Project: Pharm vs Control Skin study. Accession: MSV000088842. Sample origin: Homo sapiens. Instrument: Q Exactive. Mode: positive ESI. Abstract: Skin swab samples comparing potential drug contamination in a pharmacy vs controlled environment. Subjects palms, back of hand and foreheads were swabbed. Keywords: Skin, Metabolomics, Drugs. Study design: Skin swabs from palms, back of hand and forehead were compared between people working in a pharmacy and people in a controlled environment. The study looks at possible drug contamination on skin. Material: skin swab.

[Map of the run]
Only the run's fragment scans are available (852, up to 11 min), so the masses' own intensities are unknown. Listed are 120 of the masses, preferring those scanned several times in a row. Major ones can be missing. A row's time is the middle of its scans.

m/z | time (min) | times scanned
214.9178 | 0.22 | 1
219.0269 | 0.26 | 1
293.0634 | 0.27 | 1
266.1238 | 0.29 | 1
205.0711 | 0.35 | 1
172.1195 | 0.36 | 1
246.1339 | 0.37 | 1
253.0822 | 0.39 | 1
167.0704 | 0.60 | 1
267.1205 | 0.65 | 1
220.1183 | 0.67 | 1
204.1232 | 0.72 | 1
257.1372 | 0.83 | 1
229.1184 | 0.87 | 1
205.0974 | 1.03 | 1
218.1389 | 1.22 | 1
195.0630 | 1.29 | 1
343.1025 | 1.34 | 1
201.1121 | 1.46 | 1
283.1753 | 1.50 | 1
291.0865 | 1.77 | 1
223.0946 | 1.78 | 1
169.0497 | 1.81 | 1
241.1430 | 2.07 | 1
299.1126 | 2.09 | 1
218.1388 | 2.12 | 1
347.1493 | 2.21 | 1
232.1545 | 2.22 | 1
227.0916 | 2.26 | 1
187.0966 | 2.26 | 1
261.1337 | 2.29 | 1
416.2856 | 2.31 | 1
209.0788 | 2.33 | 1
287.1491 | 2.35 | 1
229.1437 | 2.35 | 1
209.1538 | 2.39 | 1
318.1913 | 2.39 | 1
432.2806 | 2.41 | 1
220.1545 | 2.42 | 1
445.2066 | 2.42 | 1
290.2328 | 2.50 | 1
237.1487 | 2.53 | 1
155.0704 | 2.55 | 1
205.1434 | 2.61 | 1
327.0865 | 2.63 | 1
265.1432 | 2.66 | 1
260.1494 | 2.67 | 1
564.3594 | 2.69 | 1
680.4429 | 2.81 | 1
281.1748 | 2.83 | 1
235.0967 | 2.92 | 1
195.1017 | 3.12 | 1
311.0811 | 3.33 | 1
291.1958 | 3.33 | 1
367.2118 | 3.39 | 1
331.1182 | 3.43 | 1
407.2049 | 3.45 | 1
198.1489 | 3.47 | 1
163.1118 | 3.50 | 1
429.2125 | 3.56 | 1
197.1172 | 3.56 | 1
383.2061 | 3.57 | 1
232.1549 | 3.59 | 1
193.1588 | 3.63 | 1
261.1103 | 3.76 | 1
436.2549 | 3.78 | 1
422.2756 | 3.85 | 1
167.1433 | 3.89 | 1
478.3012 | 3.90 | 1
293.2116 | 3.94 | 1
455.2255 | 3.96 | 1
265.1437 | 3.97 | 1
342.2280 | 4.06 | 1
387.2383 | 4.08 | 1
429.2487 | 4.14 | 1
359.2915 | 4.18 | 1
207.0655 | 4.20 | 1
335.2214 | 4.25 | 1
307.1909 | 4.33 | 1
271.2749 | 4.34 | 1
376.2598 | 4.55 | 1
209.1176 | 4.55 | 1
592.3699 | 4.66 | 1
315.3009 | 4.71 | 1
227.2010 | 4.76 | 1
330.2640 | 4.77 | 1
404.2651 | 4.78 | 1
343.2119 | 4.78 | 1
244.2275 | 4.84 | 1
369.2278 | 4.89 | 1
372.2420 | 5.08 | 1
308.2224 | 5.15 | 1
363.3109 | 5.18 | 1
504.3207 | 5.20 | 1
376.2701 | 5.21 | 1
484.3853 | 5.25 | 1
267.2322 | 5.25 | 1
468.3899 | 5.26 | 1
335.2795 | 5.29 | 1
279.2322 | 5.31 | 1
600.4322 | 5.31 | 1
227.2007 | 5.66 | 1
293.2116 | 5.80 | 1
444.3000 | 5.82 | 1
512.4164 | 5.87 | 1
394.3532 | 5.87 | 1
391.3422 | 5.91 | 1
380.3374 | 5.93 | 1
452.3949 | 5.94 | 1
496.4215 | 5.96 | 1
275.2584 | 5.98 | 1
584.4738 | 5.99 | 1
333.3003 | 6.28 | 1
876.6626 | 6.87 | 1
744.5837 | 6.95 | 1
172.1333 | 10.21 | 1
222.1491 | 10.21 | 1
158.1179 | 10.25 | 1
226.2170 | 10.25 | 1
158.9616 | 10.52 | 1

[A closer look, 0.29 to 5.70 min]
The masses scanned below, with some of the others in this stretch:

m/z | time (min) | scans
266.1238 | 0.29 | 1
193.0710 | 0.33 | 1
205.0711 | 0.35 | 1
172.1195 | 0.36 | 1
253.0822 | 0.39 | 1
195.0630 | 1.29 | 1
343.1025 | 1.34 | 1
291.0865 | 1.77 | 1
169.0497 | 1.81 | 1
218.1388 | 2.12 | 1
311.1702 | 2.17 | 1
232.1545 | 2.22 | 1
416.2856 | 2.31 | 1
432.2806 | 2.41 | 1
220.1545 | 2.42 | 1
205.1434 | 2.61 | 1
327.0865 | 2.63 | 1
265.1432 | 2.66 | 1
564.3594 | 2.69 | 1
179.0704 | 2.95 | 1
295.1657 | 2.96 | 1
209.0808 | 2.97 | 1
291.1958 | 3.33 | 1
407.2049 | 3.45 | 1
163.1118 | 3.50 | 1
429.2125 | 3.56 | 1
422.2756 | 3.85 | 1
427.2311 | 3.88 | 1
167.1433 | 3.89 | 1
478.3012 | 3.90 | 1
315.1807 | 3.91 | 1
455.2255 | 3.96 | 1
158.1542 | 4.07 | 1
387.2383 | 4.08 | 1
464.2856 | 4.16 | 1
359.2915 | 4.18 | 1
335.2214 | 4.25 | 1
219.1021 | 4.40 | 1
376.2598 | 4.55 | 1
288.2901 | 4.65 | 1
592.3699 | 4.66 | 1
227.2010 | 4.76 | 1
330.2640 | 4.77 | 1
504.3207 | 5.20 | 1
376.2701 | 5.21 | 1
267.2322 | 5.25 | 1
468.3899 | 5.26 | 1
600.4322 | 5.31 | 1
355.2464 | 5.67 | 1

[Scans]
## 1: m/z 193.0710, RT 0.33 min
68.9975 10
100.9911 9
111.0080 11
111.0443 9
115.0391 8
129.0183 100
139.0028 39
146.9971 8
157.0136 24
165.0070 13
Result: Ion C7H13O6+, likely [M+H]+ of C7H12O6; structure open. Estimated probability 0.83.
Fragment ions: m/z 68.9975 C3HO2+; m/z 111.0080 C5H3O3+; m/z 111.0443 C6H7O2+; m/z 115.0391 C5H7O3+ loss of C2H6O3; m/z 129.0183 C5H5O4+

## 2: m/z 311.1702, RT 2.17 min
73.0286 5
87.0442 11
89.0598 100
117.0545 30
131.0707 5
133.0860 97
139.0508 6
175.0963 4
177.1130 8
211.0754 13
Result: Tentatively O=COCCOCCOCCOCCOCCOCCO (C13H26O8, [M+H]+). Estimated probability 0.65.
Candidates for C13H26O8 [M+H]+, with the chance of each: 0.65 O=COCCOCCOCCOCCOCCOCCO; 0.35 none of these
Fragment ions: m/z 73.0286 C3H5O2+; m/z 87.0442 C4H7O2+; m/z 89.0598 C4H9O2+; m/z 117.0545 C5H9O3+; m/z 131.0707 C6H11O3+; m/z 133.0860 C6H13O3+; m/z 175.0963 C8H15O4+; m/z 177.1130 C8H17O4+

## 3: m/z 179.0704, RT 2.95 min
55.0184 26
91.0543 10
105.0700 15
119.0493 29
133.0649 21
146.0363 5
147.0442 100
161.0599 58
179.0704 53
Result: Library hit: Coniferyl aldehyde; C10H10O3; [M+H]+; COc1cc(C=CC=O)ccc1O.
Fragment ions: m/z 55.0184 C3H3O+; m/z 91.0543 C7H7+ benzyl/tropylium; m/z 105.0700 C8H9+ loss of C2H2O3; m/z 119.0493 C8H7O+ loss of C2H4O2; m/z 133.0649 C9H9O+ loss of CH2O2; m/z 147.0442 C9H7O2+ coumaroyl acylium; m/z 161.0599 C10H9O2+ loss of H2O; m/z 179.0704 C10H11O3+ precursor

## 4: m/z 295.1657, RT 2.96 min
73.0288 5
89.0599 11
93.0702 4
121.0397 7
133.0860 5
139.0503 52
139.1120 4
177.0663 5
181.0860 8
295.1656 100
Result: Best ion formula, uncertain: C15H23N2O4+. Estimated probability 0.63.
Fragment ions: m/z 73.0288 C3H5O2+; m/z 93.0702 C7H9+; m/z 121.0397 C6H5N2O+; m/z 139.0503 C6H7N2O2+; m/z 139.1120 C9H15O+; m/z 177.0663 C9H9N2O2+; m/z 181.0860 C10H13O3+; m/z 295.1656 C15H23N2O4+ precursor

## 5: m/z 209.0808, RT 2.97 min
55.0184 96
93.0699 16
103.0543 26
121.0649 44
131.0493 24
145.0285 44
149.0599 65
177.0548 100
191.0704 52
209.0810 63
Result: Level 2: Sinapaldehyde | C11H12O4 | [M+H]+ | COc1cc(C=CC=O)cc(OC)c1O.
Fragment ions: m/z 55.0184 C3H3O+; m/z 93.0699 C7H9+; m/z 103.0543 C8H7+; m/z 121.0649 C8H9O+ loss of C3H4O3; m/z 131.0493 C9H7O+ loss of C2H6O3; m/z 145.0285 C9H5O2+; m/z 149.0599 C9H9O2+ loss of C2H4O2; m/z 177.0548 C10H9O3+ feruloyl acylium; m/z 191.0704 C11H11O3+ loss of H2O; m/z 209.0810 C11H13O4+ precursor

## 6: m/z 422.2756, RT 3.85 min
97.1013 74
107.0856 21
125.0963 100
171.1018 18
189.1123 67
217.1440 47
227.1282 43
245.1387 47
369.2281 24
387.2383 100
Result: Best ion formula, uncertain: C20H40NO8+.
Fragment ions: m/z 97.1013 C7H13+; m/z 107.0856 C8H11+; m/z 125.0963 C8H13O+; m/z 171.1018 C9H15O3+; m/z 189.1123 C9H17O4+; m/z 217.1440 C11H21O4+; m/z 227.1282 C12H19O4+; m/z 245.1387 C12H21O5+; m/z 369.2281 C20H33O6+ loss of 2 H2O + NH3; m/z 387.2383 C20H35O7+ loss of H2O + NH3

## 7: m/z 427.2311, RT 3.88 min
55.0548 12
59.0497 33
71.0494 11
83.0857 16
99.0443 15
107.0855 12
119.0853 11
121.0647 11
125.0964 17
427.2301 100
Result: Best ion formula, uncertain: C20H36NaO8+.
Fragment ions: m/z 55.0548 C4H7+; m/z 59.0497 C3H7O+; m/z 71.0494 C4H7O+; m/z 83.0857 C6H11+; m/z 99.0443 C5H7O2+; m/z 107.0855 C8H11+; m/z 119.0853 C9H11+; m/z 121.0647 C8H9O+; m/z 125.0964 C8H13O+; m/z 427.2301 C20H36NaO8+ precursor

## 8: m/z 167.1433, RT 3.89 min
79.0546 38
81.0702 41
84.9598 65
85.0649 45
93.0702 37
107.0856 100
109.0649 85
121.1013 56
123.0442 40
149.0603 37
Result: Ion C11H19O+, likely [M+H]+ of C11H18O; structure open. Estimated probability 0.82.
Candidates for C11H18O [M+H]+, with the chance of each: 0.12 Nopol, CC1(C)C2CC=C(CCO)C1C2; 0.88 none of these
Fragment ions: m/z 79.0546 C6H7+ loss of C5H12O; m/z 81.0702 C6H9+ loss of C5H10O; m/z 85.0649 C5H9O+ loss of C6H10; m/z 93.0702 C7H9+ loss of C4H10O; m/z 107.0856 C8H11+ loss of C3H8O; m/z 109.0649 C7H9O+ loss of C4H10; m/z 121.1013 C9H13+ loss of C2H6O

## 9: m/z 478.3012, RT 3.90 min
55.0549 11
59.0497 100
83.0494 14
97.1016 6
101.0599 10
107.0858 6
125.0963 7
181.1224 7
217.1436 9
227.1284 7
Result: Best ion formula, uncertain: C23H44NO9+. Estimated probability 0.52.
Fragment ions: m/z 55.0549 C4H7+; m/z 59.0497 C3H7O+; m/z 83.0494 C5H7O+; m/z 97.1016 C7H13+; m/z 101.0599 C5H9O2+; m/z 107.0858 C8H11+; m/z 125.0963 C8H13O+; m/z 181.1224 C11H17O2+; m/z 217.1436 C11H21O4+; m/z 227.1284 C12H19O4+

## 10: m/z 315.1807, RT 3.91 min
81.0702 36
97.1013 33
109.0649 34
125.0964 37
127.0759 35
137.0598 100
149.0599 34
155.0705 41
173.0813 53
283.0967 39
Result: Best ion formula, uncertain: C16H27O6+. Estimated probability 0.77.
Fragment ions: m/z 81.0702 C6H9+; m/z 97.1013 C7H13+; m/z 109.0649 C7H9O+; m/z 125.0964 C8H13O+; m/z 127.0759 C7H11O2+; m/z 137.0598 C8H9O2+; m/z 149.0599 C9H9O2+; m/z 155.0705 C8H11O3+; m/z 173.0813 C8H13O4+

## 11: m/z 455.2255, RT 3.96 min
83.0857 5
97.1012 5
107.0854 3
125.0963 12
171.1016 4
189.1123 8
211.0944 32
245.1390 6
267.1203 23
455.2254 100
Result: Best ion formula, uncertain: C21H36NaO9+.
Fragment ions: m/z 83.0857 C6H11+; m/z 97.1012 C7H13+; m/z 107.0854 C8H11+; m/z 125.0963 C8H13O+; m/z 171.1016 C9H15O3+; m/z 189.1123 C9H17O4+; m/z 211.0944 C9H16NaO4+; m/z 245.1390 C12H21O5+; m/z 267.1203 C12H20NaO5+; m/z 455.2254 C21H36NaO9+ precursor

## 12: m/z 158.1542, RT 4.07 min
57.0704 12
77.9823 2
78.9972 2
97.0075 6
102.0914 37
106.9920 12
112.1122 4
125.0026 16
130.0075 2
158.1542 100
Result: Ion C9H20NO+, likely [M+H]+ of C9H19NO; structure open. Estimated probability 0.82.
Fragment ions: m/z 57.0704 C4H9+; m/z 102.0914 C5H12NO+ loss of C4H8; m/z 112.1122 C7H14N+ loss of C2H6O; m/z 158.1542 C9H20NO+ precursor

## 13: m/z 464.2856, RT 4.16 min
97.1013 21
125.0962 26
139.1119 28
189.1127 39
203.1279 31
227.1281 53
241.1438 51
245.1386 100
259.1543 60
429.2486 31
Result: Best ion formula, uncertain: C22H42NO9+.
Fragment ions: m/z 97.1013 C7H13+; m/z 125.0962 C8H13O+; m/z 139.1119 C9H15O+; m/z 189.1127 C9H17O4+; m/z 203.1279 C10H19O4+; m/z 227.1281 C12H19O4+; m/z 241.1438 C13H21O4+; m/z 245.1386 C12H21O5+; m/z 259.1543 C13H23O5+; m/z 429.2486 C22H37O8+ loss of H2O + NH3

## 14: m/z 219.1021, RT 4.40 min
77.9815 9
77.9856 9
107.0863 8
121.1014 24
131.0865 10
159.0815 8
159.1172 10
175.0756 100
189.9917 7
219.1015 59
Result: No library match. Tentative formulas, best first: C13H15O3+, score 0.42. Small ions: 159.1172 C12H15+, 121.1014 C9H13+.

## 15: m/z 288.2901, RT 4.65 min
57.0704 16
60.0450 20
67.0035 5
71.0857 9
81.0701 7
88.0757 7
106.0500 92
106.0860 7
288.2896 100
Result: Ion formula C17H38NO2+; adduct and structure open.

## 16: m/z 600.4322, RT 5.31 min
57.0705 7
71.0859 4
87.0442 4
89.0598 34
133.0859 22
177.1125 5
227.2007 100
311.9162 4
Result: Ion C29H62NO11+, likely [M+NH4]+ of C29H58O11; structure open. A better scan would help confirm this. Estimated probability 0.89.
Fragment ions: m/z 57.0705 C4H9+; m/z 71.0859 C5H11+; m/z 87.0442 C4H7O2+; m/z 89.0598 C4H9O2+; m/z 133.0859 C6H13O3+; m/z 177.1125 C8H17O4+; m/z 227.2007 C14H27O2+

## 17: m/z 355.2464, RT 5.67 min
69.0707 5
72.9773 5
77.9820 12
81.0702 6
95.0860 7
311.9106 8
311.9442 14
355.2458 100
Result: Ion formula C18H36NaO5+; adduct and structure open. Another ion of the same compound would help confirm this.

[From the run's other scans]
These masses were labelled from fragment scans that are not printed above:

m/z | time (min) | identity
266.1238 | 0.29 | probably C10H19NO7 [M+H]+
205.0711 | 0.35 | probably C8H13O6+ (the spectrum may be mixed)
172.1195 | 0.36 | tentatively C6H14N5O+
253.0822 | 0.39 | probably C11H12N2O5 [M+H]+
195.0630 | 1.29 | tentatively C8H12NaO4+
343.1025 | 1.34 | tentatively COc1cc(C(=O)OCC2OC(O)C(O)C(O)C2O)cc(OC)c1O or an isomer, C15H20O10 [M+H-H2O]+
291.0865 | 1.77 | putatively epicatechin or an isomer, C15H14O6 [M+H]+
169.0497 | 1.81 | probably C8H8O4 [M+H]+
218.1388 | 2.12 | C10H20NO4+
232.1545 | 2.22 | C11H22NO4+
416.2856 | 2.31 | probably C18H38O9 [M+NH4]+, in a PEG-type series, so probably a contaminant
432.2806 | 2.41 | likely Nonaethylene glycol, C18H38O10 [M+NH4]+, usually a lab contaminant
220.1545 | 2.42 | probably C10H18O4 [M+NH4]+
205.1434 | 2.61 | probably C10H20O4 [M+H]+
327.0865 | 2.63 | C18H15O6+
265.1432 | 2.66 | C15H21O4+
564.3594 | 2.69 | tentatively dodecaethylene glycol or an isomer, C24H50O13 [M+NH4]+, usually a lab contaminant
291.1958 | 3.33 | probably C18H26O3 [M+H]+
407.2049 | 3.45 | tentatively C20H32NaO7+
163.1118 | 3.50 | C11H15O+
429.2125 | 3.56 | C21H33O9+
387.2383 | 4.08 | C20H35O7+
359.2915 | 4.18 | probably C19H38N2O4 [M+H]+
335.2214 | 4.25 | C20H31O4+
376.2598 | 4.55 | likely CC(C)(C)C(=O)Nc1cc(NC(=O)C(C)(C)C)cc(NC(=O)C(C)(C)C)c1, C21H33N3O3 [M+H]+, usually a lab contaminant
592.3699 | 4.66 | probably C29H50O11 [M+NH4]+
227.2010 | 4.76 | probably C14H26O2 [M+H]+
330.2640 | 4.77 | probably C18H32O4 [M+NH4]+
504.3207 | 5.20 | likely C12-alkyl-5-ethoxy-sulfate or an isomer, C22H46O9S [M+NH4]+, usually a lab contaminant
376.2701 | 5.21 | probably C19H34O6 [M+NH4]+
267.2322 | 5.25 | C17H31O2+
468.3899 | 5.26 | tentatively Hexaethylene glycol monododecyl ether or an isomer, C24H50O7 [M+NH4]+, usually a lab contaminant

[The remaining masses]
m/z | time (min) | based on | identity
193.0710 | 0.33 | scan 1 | probably C7H12O6 [M+H]+
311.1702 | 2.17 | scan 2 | tentatively O=COCCOCCOCCOCCOCCOCCO, C13H26O8 [M+H]+, usually a lab contaminant
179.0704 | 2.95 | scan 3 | putatively Coniferyl aldehyde, C10H10O3 [M+H]+
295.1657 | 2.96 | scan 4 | tentatively C15H23N2O4+
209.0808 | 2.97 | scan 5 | putatively Sinapaldehyde, C11H12O4 [M+H]+
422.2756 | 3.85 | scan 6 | tentatively C20H40NO8+
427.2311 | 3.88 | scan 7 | tentatively C20H36NaO8+
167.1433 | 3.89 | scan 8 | probably C11H18O [M+H]+
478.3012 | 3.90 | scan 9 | tentatively C23H44NO9+
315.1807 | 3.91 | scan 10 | tentatively C16H27O6+
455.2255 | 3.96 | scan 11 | tentatively C21H36NaO9+
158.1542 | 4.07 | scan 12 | probably C9H19NO [M+H]+
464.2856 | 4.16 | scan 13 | tentatively C22H42NO9+
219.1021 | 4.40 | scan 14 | no label
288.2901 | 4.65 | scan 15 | probably C17H38NO2+
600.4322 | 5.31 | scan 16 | probably C29H58O11 [M+NH4]+
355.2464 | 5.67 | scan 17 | probably C18H36NaO5+